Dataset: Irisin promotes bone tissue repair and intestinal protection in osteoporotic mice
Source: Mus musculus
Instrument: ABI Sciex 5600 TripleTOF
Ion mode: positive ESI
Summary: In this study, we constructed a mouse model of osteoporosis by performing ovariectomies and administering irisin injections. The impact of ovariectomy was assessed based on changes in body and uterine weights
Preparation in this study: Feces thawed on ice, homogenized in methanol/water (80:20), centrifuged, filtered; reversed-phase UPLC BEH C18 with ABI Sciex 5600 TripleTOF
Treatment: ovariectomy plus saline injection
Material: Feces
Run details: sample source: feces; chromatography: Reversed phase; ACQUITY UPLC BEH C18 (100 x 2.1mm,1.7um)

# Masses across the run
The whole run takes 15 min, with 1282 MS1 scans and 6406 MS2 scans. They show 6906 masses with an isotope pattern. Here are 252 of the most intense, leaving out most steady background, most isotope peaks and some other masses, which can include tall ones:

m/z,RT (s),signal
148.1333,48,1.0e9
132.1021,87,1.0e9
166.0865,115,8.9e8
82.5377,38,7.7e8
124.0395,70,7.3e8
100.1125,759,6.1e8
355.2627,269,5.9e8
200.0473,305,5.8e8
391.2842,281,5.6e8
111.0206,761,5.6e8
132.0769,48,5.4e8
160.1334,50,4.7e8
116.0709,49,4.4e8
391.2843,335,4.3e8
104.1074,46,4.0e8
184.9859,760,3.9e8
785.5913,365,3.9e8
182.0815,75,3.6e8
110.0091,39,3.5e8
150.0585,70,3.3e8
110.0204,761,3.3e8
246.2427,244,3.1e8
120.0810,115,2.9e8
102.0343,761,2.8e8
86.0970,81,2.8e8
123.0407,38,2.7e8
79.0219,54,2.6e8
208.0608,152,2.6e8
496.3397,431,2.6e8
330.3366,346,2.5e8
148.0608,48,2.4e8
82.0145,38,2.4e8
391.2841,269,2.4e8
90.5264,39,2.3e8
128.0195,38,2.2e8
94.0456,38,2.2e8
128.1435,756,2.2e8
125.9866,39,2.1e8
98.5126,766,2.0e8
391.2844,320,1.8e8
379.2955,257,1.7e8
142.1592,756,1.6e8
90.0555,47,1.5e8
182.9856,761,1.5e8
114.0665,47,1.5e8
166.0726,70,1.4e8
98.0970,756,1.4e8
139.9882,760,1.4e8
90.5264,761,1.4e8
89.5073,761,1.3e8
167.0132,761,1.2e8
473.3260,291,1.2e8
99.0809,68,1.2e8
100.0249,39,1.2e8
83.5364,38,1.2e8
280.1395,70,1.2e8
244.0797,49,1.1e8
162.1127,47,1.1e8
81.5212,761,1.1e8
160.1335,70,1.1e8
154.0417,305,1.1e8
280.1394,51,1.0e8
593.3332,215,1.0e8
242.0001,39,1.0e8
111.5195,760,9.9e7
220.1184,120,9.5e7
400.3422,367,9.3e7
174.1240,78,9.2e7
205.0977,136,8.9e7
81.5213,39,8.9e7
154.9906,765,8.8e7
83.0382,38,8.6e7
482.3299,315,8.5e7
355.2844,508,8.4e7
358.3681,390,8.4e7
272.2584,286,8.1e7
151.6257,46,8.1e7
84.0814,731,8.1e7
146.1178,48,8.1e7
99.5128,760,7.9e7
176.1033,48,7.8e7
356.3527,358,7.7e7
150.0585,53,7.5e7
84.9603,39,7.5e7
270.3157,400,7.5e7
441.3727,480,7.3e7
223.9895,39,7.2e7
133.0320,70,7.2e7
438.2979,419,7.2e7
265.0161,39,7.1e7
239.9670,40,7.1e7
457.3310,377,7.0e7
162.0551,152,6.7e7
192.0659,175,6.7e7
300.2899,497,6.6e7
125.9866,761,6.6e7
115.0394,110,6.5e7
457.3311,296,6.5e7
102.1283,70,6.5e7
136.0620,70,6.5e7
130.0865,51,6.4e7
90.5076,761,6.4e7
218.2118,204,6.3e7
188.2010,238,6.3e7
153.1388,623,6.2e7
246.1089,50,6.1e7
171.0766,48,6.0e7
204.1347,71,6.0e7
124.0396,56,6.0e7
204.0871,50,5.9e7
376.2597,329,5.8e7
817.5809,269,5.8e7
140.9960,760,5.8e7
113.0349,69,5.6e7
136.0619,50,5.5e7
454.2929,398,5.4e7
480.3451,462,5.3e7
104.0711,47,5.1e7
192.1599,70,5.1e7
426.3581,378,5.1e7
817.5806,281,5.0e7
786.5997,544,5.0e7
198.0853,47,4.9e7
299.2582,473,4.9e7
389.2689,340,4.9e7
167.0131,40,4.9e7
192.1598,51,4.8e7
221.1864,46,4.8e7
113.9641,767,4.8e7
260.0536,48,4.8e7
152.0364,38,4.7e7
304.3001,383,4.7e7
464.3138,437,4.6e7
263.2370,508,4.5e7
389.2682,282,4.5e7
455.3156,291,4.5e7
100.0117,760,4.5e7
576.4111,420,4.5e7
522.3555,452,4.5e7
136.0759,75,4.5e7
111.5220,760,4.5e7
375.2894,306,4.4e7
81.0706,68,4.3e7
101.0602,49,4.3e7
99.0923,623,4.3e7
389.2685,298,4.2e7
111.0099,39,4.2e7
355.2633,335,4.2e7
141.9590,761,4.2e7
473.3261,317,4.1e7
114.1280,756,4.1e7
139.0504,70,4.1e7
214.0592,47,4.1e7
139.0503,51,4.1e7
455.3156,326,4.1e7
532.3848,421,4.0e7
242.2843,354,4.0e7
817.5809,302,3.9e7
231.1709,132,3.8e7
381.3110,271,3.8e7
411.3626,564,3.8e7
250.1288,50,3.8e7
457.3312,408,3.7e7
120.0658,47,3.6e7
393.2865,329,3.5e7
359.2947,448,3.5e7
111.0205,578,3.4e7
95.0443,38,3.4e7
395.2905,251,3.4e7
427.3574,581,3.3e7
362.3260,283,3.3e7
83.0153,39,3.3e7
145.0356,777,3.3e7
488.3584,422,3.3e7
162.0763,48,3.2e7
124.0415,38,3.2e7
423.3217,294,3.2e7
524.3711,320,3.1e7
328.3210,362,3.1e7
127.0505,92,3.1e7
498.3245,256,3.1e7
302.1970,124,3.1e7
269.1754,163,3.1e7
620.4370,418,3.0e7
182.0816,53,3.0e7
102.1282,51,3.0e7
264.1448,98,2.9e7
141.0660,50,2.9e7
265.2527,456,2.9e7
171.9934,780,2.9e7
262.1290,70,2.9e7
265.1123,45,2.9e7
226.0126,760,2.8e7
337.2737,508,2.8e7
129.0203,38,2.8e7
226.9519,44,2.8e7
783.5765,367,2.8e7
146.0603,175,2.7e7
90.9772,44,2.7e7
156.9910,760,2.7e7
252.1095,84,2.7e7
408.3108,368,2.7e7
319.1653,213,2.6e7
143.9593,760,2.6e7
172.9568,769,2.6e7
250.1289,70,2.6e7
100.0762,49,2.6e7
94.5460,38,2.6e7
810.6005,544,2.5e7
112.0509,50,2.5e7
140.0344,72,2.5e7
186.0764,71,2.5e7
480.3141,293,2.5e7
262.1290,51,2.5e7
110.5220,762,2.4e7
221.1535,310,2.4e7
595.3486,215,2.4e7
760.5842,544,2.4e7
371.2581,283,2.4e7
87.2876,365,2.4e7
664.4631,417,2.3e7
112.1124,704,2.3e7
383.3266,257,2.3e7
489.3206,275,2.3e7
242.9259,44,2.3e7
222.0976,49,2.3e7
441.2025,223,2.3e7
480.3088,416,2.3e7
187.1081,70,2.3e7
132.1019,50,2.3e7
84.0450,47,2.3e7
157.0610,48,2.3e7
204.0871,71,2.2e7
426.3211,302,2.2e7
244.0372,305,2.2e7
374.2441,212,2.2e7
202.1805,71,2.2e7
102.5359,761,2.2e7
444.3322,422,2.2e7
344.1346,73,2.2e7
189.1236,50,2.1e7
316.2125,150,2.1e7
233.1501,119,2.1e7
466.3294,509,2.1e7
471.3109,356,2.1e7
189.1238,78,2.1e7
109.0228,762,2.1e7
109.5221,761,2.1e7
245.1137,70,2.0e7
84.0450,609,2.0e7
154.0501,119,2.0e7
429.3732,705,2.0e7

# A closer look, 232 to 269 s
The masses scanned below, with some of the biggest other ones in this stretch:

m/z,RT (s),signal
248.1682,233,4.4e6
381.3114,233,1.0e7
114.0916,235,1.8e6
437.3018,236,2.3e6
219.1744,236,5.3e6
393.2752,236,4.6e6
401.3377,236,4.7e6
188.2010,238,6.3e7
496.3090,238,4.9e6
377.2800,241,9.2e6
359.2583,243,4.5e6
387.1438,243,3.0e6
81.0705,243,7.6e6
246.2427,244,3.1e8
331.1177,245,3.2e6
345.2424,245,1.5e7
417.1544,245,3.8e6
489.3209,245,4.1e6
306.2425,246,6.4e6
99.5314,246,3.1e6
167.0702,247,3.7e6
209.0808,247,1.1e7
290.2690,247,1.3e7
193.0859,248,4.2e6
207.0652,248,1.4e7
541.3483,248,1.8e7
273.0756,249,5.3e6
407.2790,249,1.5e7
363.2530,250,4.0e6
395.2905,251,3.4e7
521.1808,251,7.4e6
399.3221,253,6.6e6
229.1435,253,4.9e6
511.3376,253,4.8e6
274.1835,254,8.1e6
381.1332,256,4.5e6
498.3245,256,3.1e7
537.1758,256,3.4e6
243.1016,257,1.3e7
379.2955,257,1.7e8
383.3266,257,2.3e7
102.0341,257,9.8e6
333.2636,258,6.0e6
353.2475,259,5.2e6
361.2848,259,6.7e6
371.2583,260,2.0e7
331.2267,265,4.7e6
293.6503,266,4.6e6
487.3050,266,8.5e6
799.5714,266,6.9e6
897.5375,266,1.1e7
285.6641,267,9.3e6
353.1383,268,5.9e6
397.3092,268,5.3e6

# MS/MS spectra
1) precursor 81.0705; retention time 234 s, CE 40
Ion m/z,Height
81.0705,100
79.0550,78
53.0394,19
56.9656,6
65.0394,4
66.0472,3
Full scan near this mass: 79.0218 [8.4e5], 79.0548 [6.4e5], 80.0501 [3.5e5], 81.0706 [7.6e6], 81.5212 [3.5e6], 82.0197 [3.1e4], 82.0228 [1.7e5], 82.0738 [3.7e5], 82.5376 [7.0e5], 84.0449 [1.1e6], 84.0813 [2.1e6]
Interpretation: Losses from the precursor: C2H4 to 53.0394. By mass alone: 79.0550 C6H7+, 65.0394 C5H5+, 53.0394 C4H5+. Formula: undetermined. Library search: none.

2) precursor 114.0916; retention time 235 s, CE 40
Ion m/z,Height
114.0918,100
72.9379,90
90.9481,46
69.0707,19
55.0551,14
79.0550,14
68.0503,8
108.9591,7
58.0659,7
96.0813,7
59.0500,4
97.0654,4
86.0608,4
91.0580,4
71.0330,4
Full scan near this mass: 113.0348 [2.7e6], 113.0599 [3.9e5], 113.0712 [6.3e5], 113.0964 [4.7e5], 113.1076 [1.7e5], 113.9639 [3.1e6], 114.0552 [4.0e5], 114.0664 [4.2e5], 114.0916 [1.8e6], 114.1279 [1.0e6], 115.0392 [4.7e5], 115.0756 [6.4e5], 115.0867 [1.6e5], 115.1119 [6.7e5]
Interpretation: The ion is C6H12NO+. The spectrum may be mixed.

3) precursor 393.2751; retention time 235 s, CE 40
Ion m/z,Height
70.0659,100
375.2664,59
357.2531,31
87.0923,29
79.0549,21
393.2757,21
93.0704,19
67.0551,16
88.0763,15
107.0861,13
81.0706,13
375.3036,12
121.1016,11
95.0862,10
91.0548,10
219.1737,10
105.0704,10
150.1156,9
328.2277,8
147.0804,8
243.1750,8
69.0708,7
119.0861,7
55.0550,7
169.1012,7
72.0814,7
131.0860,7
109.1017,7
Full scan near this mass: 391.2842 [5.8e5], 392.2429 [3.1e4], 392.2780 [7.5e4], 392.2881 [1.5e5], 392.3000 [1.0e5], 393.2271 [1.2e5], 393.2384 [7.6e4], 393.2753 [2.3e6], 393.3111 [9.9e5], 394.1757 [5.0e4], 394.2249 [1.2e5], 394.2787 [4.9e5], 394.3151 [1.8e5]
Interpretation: Ion C22H37N2O4+, likely [M+H]+ of C22H36N2O4; structure open. Confidence 0.82.
Fragment ions:
- 55.0550 C4H7+
- 67.0551 C5H7+
- 69.0708 C5H9+
- 70.0659 C4H8N+
- 72.0814 C4H10N+
- 79.0549 C6H7+
- 81.0706 C6H9+
- 87.0923 C4H11N2+
- 88.0763 C4H10NO+
- 91.0548 C7H7+
- 93.0704 C7H9+
- 95.0862 C7H11+
- 105.0704 C8H9+
- 107.0861 C8H11+
- 109.1017 C8H13+
- 119.0861 C9H11+
- 121.1016 C9H13+
- 131.0860 C10H11+
- 147.0804 C10H11O+
- 169.1012 C13H13+
- 243.1750 C17H23O+ (loss of C5H14N2O3)
- 328.2277 C21H30NO2+
- 375.2664 C22H35N2O3+ (loss of H2O)
- 393.2757 C22H37N2O4+ (precursor)

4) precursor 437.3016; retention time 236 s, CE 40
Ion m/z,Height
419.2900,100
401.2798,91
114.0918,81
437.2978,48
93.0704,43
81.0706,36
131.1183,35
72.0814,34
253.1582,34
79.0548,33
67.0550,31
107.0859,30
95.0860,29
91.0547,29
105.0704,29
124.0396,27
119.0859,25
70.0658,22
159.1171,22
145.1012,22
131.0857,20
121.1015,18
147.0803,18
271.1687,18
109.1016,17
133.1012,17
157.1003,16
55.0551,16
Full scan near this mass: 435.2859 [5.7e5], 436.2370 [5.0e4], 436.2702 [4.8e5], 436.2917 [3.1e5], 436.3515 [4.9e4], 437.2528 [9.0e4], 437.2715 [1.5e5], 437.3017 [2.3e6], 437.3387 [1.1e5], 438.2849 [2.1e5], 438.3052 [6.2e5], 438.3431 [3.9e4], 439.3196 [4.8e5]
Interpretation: Tentative composition C24H41N2O5+. Confidence 0.62.
Fragment ions:
- 55.0551 C4H7+
- 67.0550 C5H7+
- 70.0658 C4H8N+
- 72.0814 C4H10N+
- 79.0548 C6H7+
- 81.0706 C6H9+
- 91.0547 C7H7+
- 93.0704 C7H9+
- 95.0860 C7H11+
- 105.0704 C8H9+
- 107.0859 C8H11+
- 109.1016 C8H13+
- 114.0918 C6H12NO+
- 119.0859 C9H11+
- 121.1015 C9H13+
- 124.0396 C6H6NO2+
- 131.0857 C10H11+
- 131.1183 C6H15N2O+
- 133.1012 C10H13+
- 145.1012 C11H13+
- 147.0803 C10H11O+
- 159.1171 C12H15+
- 401.2798 C24H37N2O3+ (loss of 2 H2O)
- 437.2978 C24H41N2O5+ (precursor)

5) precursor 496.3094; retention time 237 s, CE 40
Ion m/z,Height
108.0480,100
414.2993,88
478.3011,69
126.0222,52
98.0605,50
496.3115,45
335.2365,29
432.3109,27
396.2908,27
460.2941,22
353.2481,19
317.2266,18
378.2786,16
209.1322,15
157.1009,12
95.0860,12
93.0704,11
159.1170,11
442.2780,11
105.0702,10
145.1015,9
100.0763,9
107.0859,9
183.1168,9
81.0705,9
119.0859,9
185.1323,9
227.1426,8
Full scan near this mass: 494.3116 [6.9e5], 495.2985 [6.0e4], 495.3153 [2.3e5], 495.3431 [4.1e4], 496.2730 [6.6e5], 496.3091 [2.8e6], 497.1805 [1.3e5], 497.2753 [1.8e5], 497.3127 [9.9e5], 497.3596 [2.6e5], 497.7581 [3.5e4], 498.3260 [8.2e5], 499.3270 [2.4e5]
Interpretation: Ion C27H46NO5S+, likely [M+H]+ of C27H45NO5S; structure open. Confidence 0.87. Likely class: Steroids and steroid derivatives.
Fragment ions:
- 81.0705 C6H9+
- 93.0704 C7H9+
- 95.0860 C7H11+
- 98.0605 C5H8NO+
- 100.0763 C5H10NO+
- 105.0702 C8H9+
- 107.0859 C8H11+
- 108.0480 C3H10NOS+
- 119.0859 C9H11+
- 126.0222 C2H8NO3S+
- 145.1015 C11H13+
- 157.1009 C12H13+
- 159.1170 C12H15+
- 183.1168 C14H15+
- 185.1323 C14H17+
- 317.2266 C24H29+
- 353.2481 C24H33O2+
- 378.2786 C23H38O4+•
- 396.2908 C26H38NO2+
- 432.3109 C26H42NO4+ (loss of CH4OS)
- 442.2780 C27H40NO2S+ (loss of 3 H2O)
- 478.3011 C27H44NO4S+ (loss of H2O)
- 496.3115 C27H46NO5S+ (precursor)

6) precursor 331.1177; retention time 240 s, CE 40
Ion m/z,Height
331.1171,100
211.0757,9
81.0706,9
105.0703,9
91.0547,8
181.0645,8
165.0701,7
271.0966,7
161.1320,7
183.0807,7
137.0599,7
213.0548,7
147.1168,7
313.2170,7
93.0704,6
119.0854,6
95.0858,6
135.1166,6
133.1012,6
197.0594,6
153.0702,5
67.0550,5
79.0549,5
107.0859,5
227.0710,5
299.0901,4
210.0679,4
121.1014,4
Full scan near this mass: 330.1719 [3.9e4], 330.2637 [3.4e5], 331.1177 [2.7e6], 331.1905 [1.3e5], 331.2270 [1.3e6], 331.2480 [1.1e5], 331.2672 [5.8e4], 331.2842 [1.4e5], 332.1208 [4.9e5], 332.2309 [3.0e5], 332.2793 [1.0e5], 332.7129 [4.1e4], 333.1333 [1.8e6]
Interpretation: Tentative composition C18H19O6+. Confidence 0.77.
Fragment ions:
- 67.0550 C5H7+
- 79.0549 C6H7+
- 81.0706 C6H9+
- 91.0547 C7H7+
- 93.0704 C7H9+
- 95.0858 C7H11+
- 105.0703 C8H9+
- 107.0859 C8H11+
- 119.0854 C9H11+
- 121.1014 C9H13+
- 133.1012 C10H13+ (loss of C8H6O6)
- 135.1166 C10H15+ (loss of C8H4O6)
- 137.0599 C8H9O2+ (loss of C10H10O4)
- 147.1168 C11H15+ (loss of C7H4O6)
- 153.0702 C12H9+ (loss of C6H10O6)
- 165.0701 C13H9+ (loss of C5H10O6)
- 183.0807 C13H11O+ (loss of C5H8O5)
- 210.0679 C14H10O2+•
- 211.0757 C14H11O2+ (loss of C4H8O4)
- 213.0548 C13H9O3+ (loss of C5H10O3)
- 227.0710 C14H11O3+ (loss of C4H8O3)
- 271.0966 C16H15O4+ (loss of C2H4O2)
- 331.1171 C18H19O6+ (precursor)

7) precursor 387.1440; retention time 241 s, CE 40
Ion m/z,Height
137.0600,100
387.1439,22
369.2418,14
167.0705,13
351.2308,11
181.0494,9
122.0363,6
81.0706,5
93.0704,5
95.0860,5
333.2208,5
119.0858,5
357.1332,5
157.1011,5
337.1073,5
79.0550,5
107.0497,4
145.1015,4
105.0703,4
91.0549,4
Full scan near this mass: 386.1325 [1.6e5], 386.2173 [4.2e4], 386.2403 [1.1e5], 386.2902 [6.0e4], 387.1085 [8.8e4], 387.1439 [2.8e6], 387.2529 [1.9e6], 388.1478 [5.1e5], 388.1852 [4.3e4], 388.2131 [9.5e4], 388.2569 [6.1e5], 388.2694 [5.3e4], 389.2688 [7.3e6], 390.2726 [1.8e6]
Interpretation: Tentative composition C21H23O7+. Confidence 0.54.
Fragment ions:
- 79.0550 C6H7+
- 81.0706 C6H9+
- 91.0549 C7H7+
- 93.0704 C7H9+
- 95.0860 C7H11+
- 105.0703 C8H9+
- 107.0497 C7H7O+
- 119.0858 C9H11+
- 137.0600 C8H9O2+
- 145.1015 C11H13+
- 157.1011 C12H13+
- 167.0705 C9H11O3+
- 181.0494 C9H9O4+
- 337.1073 C20H17O5+
- 357.1332 C20H21O6+ (loss of CH2O)
- 387.1439 C21H23O7+ (precursor)

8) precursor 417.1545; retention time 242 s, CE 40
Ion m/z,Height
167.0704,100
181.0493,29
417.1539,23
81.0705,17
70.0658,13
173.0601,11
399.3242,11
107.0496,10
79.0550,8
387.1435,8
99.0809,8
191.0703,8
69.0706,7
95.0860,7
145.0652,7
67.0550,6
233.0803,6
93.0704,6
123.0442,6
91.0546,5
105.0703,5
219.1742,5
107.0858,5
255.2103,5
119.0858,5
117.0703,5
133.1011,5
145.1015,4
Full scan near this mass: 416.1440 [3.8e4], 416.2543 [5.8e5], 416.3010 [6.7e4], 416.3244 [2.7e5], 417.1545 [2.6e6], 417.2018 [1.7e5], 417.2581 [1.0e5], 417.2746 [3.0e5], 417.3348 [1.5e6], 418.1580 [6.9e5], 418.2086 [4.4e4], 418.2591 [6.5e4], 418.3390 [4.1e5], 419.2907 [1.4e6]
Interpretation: By mass alone: 107.0858 C8H11+, 107.0496 C7H7O+, 105.0703 C8H9+, 99.0809 C6H11O+, 95.0860 C7H11+, 93.0704 C7H9+, 91.0546 C7H7+, 81.0705 C6H9+, 79.0550 C6H7+, 70.0658 C4H8N+, 69.0706 C5H9+, 67.0550 C5H7+. Formula: undetermined. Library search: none.

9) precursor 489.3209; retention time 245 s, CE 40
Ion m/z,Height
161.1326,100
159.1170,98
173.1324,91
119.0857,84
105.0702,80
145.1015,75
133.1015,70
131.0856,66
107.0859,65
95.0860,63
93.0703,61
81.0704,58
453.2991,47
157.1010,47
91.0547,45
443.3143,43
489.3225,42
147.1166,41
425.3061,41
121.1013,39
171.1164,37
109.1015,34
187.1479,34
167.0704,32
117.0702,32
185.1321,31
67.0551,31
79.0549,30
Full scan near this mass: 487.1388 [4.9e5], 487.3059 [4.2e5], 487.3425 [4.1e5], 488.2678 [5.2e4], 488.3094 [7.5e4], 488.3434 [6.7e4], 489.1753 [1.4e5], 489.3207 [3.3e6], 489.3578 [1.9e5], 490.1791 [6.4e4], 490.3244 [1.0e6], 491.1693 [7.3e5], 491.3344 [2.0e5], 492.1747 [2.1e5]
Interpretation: Ion C29H45O6+, likely [M+H]+ of C29H44O6; structure open. Confidence 0.79.
Fragment ions:
- 67.0551 C5H7+
- 79.0549 C6H7+
- 81.0704 C6H9+
- 91.0547 C7H7+
- 93.0703 C7H9+
- 95.0860 C7H11+
- 105.0702 C8H9+
- 107.0859 C8H11+
- 109.1015 C8H13+
- 117.0702 C9H9+
- 119.0857 C9H11+
- 121.1013 C9H13+
- 131.0856 C10H11+
- 133.1015 C10H13+
- 145.1015 C11H13+
- 147.1166 C11H15+
- 157.1010 C12H13+
- 159.1170 C12H15+
- 161.1326 C12H17+
- 167.0704 C9H11O3+
- 173.1324 C13H17+
- 187.1479 C14H19+
- 425.3061 C28H41O3+ (loss of CH2O2 + H2O)
- 489.3225 C29H45O6+ (precursor)
Chance of each structure for C29H44O6 [M+H]+:
- CC1(C)CCC2(C(=O)O)CCC3=C(CCC4C3(C)CCC3C4(C)CC(O)C(O)C3(C)C(=O)O)C2C1 (0.28)
- other (0.72)

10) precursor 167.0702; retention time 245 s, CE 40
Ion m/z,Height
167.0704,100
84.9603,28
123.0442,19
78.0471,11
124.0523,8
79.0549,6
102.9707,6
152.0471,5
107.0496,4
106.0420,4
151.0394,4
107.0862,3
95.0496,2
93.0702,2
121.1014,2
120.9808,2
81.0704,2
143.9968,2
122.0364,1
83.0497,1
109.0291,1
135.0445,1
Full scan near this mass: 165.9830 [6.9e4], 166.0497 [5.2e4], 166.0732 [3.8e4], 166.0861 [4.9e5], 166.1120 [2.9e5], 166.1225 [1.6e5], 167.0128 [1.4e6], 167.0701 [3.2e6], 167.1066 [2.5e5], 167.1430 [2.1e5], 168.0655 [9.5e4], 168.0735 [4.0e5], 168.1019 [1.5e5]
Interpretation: The ion is C9H11O3+. Confidence 0.99.
Fragment ions:
- 78.0471 C6H6+•
- 79.0549 C6H7+ (loss of C3H4O3)
- 81.0704 C6H9+ (loss of C3H2O3)
- 83.0497 C5H7O+ (loss of C4H4O2)
- 93.0702 C7H9+ (loss of C2H2O3)
- 95.0496 C6H7O+ (loss of C3H4O2)
- 106.0420 C7H6O+•
- 107.0496 C7H7O+ (loss of C2H4O2)
- 109.0291 C6H5O2+ (loss of C3H6O)
- 123.0442 C7H7O2+ (loss of C2H4O)
- 124.0523 C7H8O2+•
- 135.0445 C8H7O2+ (loss of CH4O)
- 151.0394 C8H7O3+ (loss of CH4)
- 152.0471 C8H8O3+•
- 167.0704 C9H11O3+ (precursor)
Chance of each structure:
- COc1cc(CO)cc(OC)c1O as [M+H-H2O]+ (0.06)
- 2,4-Dimethoxybenzaldehyde, COc1ccc(C=O)c(OC)c1 as [M+H]+ (0.04)
- other (0.90)

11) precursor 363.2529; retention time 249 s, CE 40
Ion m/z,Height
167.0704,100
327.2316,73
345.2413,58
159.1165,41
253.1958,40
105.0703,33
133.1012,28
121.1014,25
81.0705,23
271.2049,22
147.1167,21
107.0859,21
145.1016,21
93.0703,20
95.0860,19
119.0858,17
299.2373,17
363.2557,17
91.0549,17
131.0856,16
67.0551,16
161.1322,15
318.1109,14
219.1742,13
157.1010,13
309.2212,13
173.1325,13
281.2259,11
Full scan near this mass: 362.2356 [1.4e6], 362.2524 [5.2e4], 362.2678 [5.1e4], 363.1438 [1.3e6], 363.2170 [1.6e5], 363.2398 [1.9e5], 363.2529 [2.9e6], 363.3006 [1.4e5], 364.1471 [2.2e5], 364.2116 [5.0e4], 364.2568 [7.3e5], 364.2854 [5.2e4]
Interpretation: Ion C22H35O4+, likely [M+H]+ of C22H34O4; structure open. Confidence 0.86. Likely class: Steroids and steroid derivatives.
Fragment ions:
- 67.0551 C5H7+
- 81.0705 C6H9+
- 91.0549 C7H7+
- 93.0703 C7H9+
- 95.0860 C7H11+
- 105.0703 C8H9+
- 107.0859 C8H11+
- 119.0858 C9H11+
- 121.1014 C9H13+
- 131.0856 C10H11+
- 133.1012 C10H13+
- 145.1016 C11H13+
- 147.1167 C11H15+
- 157.1010 C12H13+
- 159.1165 C12H15+
- 161.1322 C12H17+
- 167.0704 C9H11O3+ (loss of C13H24O)
- 173.1325 C13H17+ (loss of C9H18O4)
- 219.1742 C15H23O+ (loss of C7H12O3)
- 253.1958 C19H25+
- 299.2373 C21H31O+ (loss of CH2O2 + H2O)
- 309.2212 C22H29O+ (loss of 3 H2O)
- 327.2316 C22H31O2+ (loss of 2 H2O)
- 363.2557 C22H35O4+ (precursor)
Chance of each structure for C22H34O4 [M+H]+:
- CC1C(=O)OC2CC3C4CCC5CC(O)C(O)CC5(C)C4CCC3(C)C21 (0.10)
- CC1C(=O)OC2CC3C4CC(O)C5CC(O)CCC5(C)C4CCC3(C)C21 (0.04)
- CC(C(=O)O)C1CCC2C3CCC4CC(O)CCC4(C)C3C(=O)CC12C (0.04)
- other (0.82)

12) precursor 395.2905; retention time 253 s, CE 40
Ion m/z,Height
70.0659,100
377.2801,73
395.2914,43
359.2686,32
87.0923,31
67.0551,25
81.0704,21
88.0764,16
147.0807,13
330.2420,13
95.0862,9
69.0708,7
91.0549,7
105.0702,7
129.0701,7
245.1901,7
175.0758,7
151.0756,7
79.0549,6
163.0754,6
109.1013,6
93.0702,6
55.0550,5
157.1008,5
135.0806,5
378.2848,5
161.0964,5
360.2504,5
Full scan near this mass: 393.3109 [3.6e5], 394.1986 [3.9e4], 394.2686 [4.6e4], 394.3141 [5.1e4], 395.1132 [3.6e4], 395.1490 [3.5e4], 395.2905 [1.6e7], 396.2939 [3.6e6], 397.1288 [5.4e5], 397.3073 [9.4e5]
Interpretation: Ion C22H39N2O4+, likely [M+H]+ of C22H38N2O4; structure open. Confidence 0.83.
Fragment ions:
- 55.0550 C4H7+
- 67.0551 C5H7+
- 69.0708 C5H9+
- 70.0659 C4H8N+
- 79.0549 C6H7+
- 81.0704 C6H9+
- 87.0923 C4H11N2+
- 88.0764 C4H10NO+
- 91.0549 C7H7+
- 93.0702 C7H9+
- 95.0862 C7H11+
- 105.0702 C8H9+
- 109.1013 C8H13+
- 129.0701 C10H9+
- 135.0806 C9H11O+
- 147.0807 C10H11O+
- 151.0756 C9H11O2+
- 157.1008 C12H13+
- 161.0964 C11H13O+
- 163.0754 C10H11O2+
- 175.0758 C11H11O2+
- 245.1901 C17H25O+ (loss of C5H14N2O3)
- 377.2801 C22H37N2O3+ (loss of H2O)
- 395.2914 C22H39N2O4+ (precursor)

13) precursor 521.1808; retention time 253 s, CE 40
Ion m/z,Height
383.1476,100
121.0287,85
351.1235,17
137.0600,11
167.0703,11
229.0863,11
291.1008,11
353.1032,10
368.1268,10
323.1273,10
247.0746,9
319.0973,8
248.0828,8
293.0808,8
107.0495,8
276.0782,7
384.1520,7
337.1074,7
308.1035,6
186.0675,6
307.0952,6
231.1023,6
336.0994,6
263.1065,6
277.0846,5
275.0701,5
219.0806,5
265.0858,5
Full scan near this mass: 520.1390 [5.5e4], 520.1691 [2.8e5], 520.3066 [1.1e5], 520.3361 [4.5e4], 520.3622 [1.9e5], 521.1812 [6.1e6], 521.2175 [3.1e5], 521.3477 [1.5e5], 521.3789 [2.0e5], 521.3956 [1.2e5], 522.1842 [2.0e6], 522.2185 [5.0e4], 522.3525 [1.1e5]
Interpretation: The ion is C29H29O9+. Confidence 0.93.
Fragment ions:
- 107.0495 C7H7O+
- 121.0287 C7H5O2+
- 137.0600 C8H9O2+
- 167.0703 C9H11O3+
- 219.0806 C16H11O+
- 229.0863 C14H13O3+
- 231.1023 C14H15O3+
- 263.1065 C18H15O2+
- 265.0858 C17H13O3+
- 275.0701 C18H11O3+
- 293.0808 C18H13O4+
- 319.0973 C20H15O4+
- 337.1074 C20H17O5+ (loss of C9H12O4)
- 351.1235 C21H19O5+ (loss of C8H10O4)
- 353.1032 C20H17O6+ (loss of C9H12O3)
- 368.1268 C21H20O6+•

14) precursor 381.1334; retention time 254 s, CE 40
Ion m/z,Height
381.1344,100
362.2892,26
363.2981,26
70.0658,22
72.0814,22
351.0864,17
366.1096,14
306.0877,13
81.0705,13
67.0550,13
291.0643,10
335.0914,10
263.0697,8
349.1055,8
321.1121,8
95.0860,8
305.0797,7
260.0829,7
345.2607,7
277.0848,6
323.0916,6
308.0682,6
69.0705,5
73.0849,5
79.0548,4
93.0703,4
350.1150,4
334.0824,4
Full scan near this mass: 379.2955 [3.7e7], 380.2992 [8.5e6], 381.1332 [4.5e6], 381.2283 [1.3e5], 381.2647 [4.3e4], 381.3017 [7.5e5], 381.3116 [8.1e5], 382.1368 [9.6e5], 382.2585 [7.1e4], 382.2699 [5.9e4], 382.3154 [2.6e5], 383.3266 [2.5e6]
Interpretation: Losses from the precursor: C2H6O to 335.0914, C2H4O2 to 321.1121. By mass alone: 95.0860 C7H11+, 93.0703 C7H9+, 81.0705 C6H9+, 79.0548 C6H7+, 72.0814 C4H10N+, 70.0658 C4H8N+, 69.0705 C5H9+, 67.0550 C5H7+. Often a marker: 70.0658 (proline immonium); isomers are possible. Formula: undetermined. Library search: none.

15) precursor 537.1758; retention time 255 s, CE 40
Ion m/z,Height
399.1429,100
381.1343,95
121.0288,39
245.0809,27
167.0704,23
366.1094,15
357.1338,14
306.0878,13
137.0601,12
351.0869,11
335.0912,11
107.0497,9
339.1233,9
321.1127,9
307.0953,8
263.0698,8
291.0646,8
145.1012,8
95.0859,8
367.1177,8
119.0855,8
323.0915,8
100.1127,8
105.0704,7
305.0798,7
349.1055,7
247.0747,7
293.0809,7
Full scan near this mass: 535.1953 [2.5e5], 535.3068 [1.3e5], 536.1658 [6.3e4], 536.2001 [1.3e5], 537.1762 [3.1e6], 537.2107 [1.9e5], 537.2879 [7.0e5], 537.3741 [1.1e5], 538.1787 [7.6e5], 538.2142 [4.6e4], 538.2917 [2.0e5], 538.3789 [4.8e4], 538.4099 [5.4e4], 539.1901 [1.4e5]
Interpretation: The ion is C29H29O10+. Confidence 0.96.
Fragment ions:
- 95.0859 C7H11+
- 105.0704 C8H9+
- 107.0497 C7H7O+
- 119.0855 C9H11+
- 121.0288 C7H5O2+
- 137.0601 C8H9O2+
- 145.1012 C11H13+
- 167.0704 C9H11O3+
- 245.0809 C14H13O4+
- 293.0809 C18H13O4+
- 321.1127 C20H17O4+
- 323.0915 C19H15O5+
- 335.0912 C20H15O5+
- 339.1233 C20H19O5+ (loss of C9H10O5)
- 351.0869 C20H15O6+ (loss of C9H14O4)
- 357.1338 C20H21O6+ (loss of C9H8O4)
- 367.1177 C21H19O6+ (loss of C8H10O4)
- 381.1343 C22H21O6+ (loss of C7H8O4)

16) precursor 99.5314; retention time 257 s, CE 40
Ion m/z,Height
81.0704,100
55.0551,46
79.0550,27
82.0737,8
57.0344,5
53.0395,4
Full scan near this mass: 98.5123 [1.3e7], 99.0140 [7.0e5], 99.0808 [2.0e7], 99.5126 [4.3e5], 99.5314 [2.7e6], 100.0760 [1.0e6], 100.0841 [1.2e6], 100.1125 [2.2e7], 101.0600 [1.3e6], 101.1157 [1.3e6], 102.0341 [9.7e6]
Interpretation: Formula: undetermined. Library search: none. The spectrum may be mixed.

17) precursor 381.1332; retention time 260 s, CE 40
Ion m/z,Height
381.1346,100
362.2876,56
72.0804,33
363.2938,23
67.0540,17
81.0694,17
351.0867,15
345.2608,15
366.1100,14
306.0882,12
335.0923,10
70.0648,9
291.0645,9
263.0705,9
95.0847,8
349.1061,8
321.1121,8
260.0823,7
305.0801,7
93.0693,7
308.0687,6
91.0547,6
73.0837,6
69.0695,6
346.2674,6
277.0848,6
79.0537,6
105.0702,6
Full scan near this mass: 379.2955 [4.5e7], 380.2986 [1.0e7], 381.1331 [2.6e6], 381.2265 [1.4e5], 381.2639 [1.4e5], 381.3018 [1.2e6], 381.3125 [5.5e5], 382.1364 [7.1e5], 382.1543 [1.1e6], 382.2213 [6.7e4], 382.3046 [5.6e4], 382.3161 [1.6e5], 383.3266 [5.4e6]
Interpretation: Appears at about the same time as scan 15, whose fragments include this mass, so it may be a piece broken off in the ion source. From this scan alone: Losses from the precursor: C2H6O to 335.0923, C2H4O2 to 321.1121. By mass alone: 105.0702 C8H9+, 91.0547 C7H7+, 72.0804 C4H10N+, 70.0648 C4H8N+, 69.0695 C5H9+, 67.0540 C5H7+. Often a marker: 70.0648 (proline immonium); isomers are possible. Formula: undetermined. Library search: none.

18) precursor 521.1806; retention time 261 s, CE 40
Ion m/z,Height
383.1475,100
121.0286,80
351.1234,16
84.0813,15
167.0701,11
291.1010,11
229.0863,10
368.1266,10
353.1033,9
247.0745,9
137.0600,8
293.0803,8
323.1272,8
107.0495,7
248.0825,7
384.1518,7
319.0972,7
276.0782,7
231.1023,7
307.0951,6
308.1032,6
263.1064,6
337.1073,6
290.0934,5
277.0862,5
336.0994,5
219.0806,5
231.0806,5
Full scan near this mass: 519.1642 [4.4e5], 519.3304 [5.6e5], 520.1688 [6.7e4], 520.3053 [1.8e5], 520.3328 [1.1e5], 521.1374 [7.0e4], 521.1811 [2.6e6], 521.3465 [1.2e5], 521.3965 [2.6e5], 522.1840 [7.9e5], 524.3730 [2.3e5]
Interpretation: By mass alone: 107.0495 C7H7O+, 84.0813 C5H10N+. Formula: undetermined. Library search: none.

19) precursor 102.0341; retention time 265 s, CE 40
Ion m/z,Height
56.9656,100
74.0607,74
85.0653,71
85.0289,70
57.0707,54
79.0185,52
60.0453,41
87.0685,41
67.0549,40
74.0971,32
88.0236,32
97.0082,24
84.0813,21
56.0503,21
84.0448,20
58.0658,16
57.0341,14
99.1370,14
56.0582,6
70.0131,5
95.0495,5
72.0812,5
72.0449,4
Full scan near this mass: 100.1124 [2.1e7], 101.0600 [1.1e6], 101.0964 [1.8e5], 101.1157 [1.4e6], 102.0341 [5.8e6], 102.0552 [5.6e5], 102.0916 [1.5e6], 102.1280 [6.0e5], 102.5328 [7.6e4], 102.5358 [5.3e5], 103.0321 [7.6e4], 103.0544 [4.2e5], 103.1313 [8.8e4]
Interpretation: Formula: undetermined. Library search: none.

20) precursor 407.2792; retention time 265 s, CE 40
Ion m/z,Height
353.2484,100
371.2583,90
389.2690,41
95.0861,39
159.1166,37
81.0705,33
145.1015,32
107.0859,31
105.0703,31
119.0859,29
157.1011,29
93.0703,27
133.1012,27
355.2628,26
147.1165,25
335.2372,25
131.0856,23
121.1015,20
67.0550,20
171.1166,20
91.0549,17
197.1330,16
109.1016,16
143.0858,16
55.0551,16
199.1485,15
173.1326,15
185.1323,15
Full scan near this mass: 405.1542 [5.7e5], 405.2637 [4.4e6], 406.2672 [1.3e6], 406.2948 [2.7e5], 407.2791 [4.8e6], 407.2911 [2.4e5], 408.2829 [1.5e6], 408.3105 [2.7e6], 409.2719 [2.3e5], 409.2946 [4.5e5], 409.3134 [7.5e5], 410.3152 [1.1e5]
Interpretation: Ion C24H39O5+, likely [M+H]+ of C24H38O5; structure open. Confidence 0.85.
Fragment ions:
- 55.0551 C4H7+
- 67.0550 C5H7+
- 81.0705 C6H9+
- 91.0549 C7H7+
- 93.0703 C7H9+
- 95.0861 C7H11+
- 105.0703 C8H9+
- 107.0859 C8H11+
- 109.1016 C8H13+
- 119.0859 C9H11+
- 121.1015 C9H13+
- 131.0856 C10H11+
- 133.1012 C10H13+
- 143.0858 C11H11+
- 145.1015 C11H13+
- 147.1165 C11H15+
- 157.1011 C12H13+
- 159.1166 C12H15+
- 171.1166 C13H15+
- 173.1326 C13H17+
- 185.1323 C14H17+
- 197.1330 C15H17+
- 199.1485 C15H19+
- 335.2372 C24H31O+
- 353.2484 C24H33O2+ (loss of 3 H2O)
- 371.2583 C24H35O3+ (loss of 2 H2O)
- 389.2690 C24H37O4+ (loss of H2O)
Chance of each structure for C24H38O5 [M+H]+:
- CC(CCC(=O)O)C1CCC2C3C(=O)C(O)C4CC(O)CCC4(C)C3CCC12C (0.05)
- 3alpha,12beta-Dihydroxy-11-oxo-5beta-cholan-24-oic Acid, CC(CCC(=O)O)C1CCC2C3CCC4CC(O)CCC4(C)C3C(=O)C(O)C12C (0.04)
- CC(CCC(=O)O)C1CCC2C3C(=O)CC4CC(O)CCC4(C)C3C(O)CC12C (0.03)
- CC12CCC(O)CC1C(=O)CC1C2CCC2(C)C(C(CO)CCC(=O)O)CCC12 (in silico) (0.03)
- other (0.85)

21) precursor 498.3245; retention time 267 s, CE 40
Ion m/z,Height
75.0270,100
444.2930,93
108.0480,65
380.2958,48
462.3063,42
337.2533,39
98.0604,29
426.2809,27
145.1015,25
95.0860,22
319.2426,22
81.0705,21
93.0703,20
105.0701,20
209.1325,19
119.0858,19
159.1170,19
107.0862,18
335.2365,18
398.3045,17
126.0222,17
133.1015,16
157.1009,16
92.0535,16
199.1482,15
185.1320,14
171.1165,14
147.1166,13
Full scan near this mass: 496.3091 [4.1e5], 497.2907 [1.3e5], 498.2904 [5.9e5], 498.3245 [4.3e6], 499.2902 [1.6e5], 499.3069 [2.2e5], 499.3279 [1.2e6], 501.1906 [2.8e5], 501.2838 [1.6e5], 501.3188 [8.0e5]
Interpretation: Tentatively CC(CCC(=O)NCCS(C)=O)C1CCC2C3C(O)CC4CC(O)CCC4(C)C3CC(O)C12C (C27H47NO5S, [M+H]+). Confidence 0.56. Likely class: Steroids and steroid derivatives.
Fragment ions:
- 75.0270 C3H7S+
- 81.0705 C6H9+
- 92.0535 C3H10NS+
- 93.0703 C7H9+
- 95.0860 C7H11+
- 98.0604 C5H8NO+
- 105.0701 C8H9+
- 107.0862 C8H11+
- 108.0480 C3H10NOS+
- 119.0858 C9H11+
- 126.0222 C2H8NO3S+
- 133.1015 C10H13+
- 145.1015 C11H13+
- 147.1166 C11H15+
- 157.1009 C12H13+
- 159.1170 C12H15+
- 199.1482 C15H19+
- 209.1325 C16H17+
- 319.2426 C24H31+
- 337.2533 C24H33O+
- 380.2958 C26H38NO+
- 426.2809 C24H42O4S+•
- 444.2930 C27H42NO2S+ (loss of 3 H2O)
- 462.3063 C27H44NO3S+ (loss of 2 H2O)
Chance of each structure for C27H47NO5S [M+H]+:
- CC(CCC(=O)NCCS(C)=O)C1CCC2C3C(O)CC4CC(O)CCC4(C)C3CC(O)C12C (0.56)
- other (0.44)

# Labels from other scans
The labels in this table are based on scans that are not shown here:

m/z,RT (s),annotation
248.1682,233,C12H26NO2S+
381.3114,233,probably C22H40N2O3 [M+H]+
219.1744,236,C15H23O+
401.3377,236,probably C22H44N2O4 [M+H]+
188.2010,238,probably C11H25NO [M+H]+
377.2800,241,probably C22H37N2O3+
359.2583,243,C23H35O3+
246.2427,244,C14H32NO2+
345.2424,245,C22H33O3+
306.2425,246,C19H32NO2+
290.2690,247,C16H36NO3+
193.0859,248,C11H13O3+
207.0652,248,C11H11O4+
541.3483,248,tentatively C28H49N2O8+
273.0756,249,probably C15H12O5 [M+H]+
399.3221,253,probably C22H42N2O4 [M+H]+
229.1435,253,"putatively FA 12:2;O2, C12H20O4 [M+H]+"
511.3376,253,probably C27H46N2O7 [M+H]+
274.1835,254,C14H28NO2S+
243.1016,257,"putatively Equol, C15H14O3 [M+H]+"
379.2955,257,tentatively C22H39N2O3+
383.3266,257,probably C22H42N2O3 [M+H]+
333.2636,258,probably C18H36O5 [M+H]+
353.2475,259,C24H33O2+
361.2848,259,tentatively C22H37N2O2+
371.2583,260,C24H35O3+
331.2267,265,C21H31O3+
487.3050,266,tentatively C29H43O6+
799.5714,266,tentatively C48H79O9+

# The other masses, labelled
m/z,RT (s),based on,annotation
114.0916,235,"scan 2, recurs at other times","probably C6H12NO+ (the spectrum may be mixed) (perhaps background, or a peak's tail)"
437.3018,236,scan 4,tentatively C24H41N2O5+
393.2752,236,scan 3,probably C22H36N2O4 [M+H]+
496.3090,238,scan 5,probably C27H45NO5S [M+H]+
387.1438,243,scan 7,tentatively C21H23O7+
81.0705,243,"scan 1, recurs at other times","unassigned (perhaps background, or a peak's tail)"
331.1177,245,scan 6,tentatively C18H19O6+
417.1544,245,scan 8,unassigned
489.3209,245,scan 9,probably C29H44O6 [M+H]+
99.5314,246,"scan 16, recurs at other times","unassigned (perhaps background, or a peak's tail)"
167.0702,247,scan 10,C9H11O3+
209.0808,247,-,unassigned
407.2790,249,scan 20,probably C24H38O5 [M+H]+
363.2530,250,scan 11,probably C22H34O4 [M+H]+
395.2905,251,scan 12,probably C22H38N2O4 [M+H]+
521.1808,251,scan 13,C29H29O9+
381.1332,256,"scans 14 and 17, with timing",probably an in-source fragment of the molecule that gives 537.1758 (C29H29O10+)
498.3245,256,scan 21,"tentatively CC(CCC(=O)NCCS(C)=O)C1CCC2C3C(O)CC4CC(O)CCC4(C)C3CC(O)C12C, C27H47NO5S [M+H]+"
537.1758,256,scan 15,C29H29O10+
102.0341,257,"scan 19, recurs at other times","unassigned (perhaps background, or a peak's tail)"
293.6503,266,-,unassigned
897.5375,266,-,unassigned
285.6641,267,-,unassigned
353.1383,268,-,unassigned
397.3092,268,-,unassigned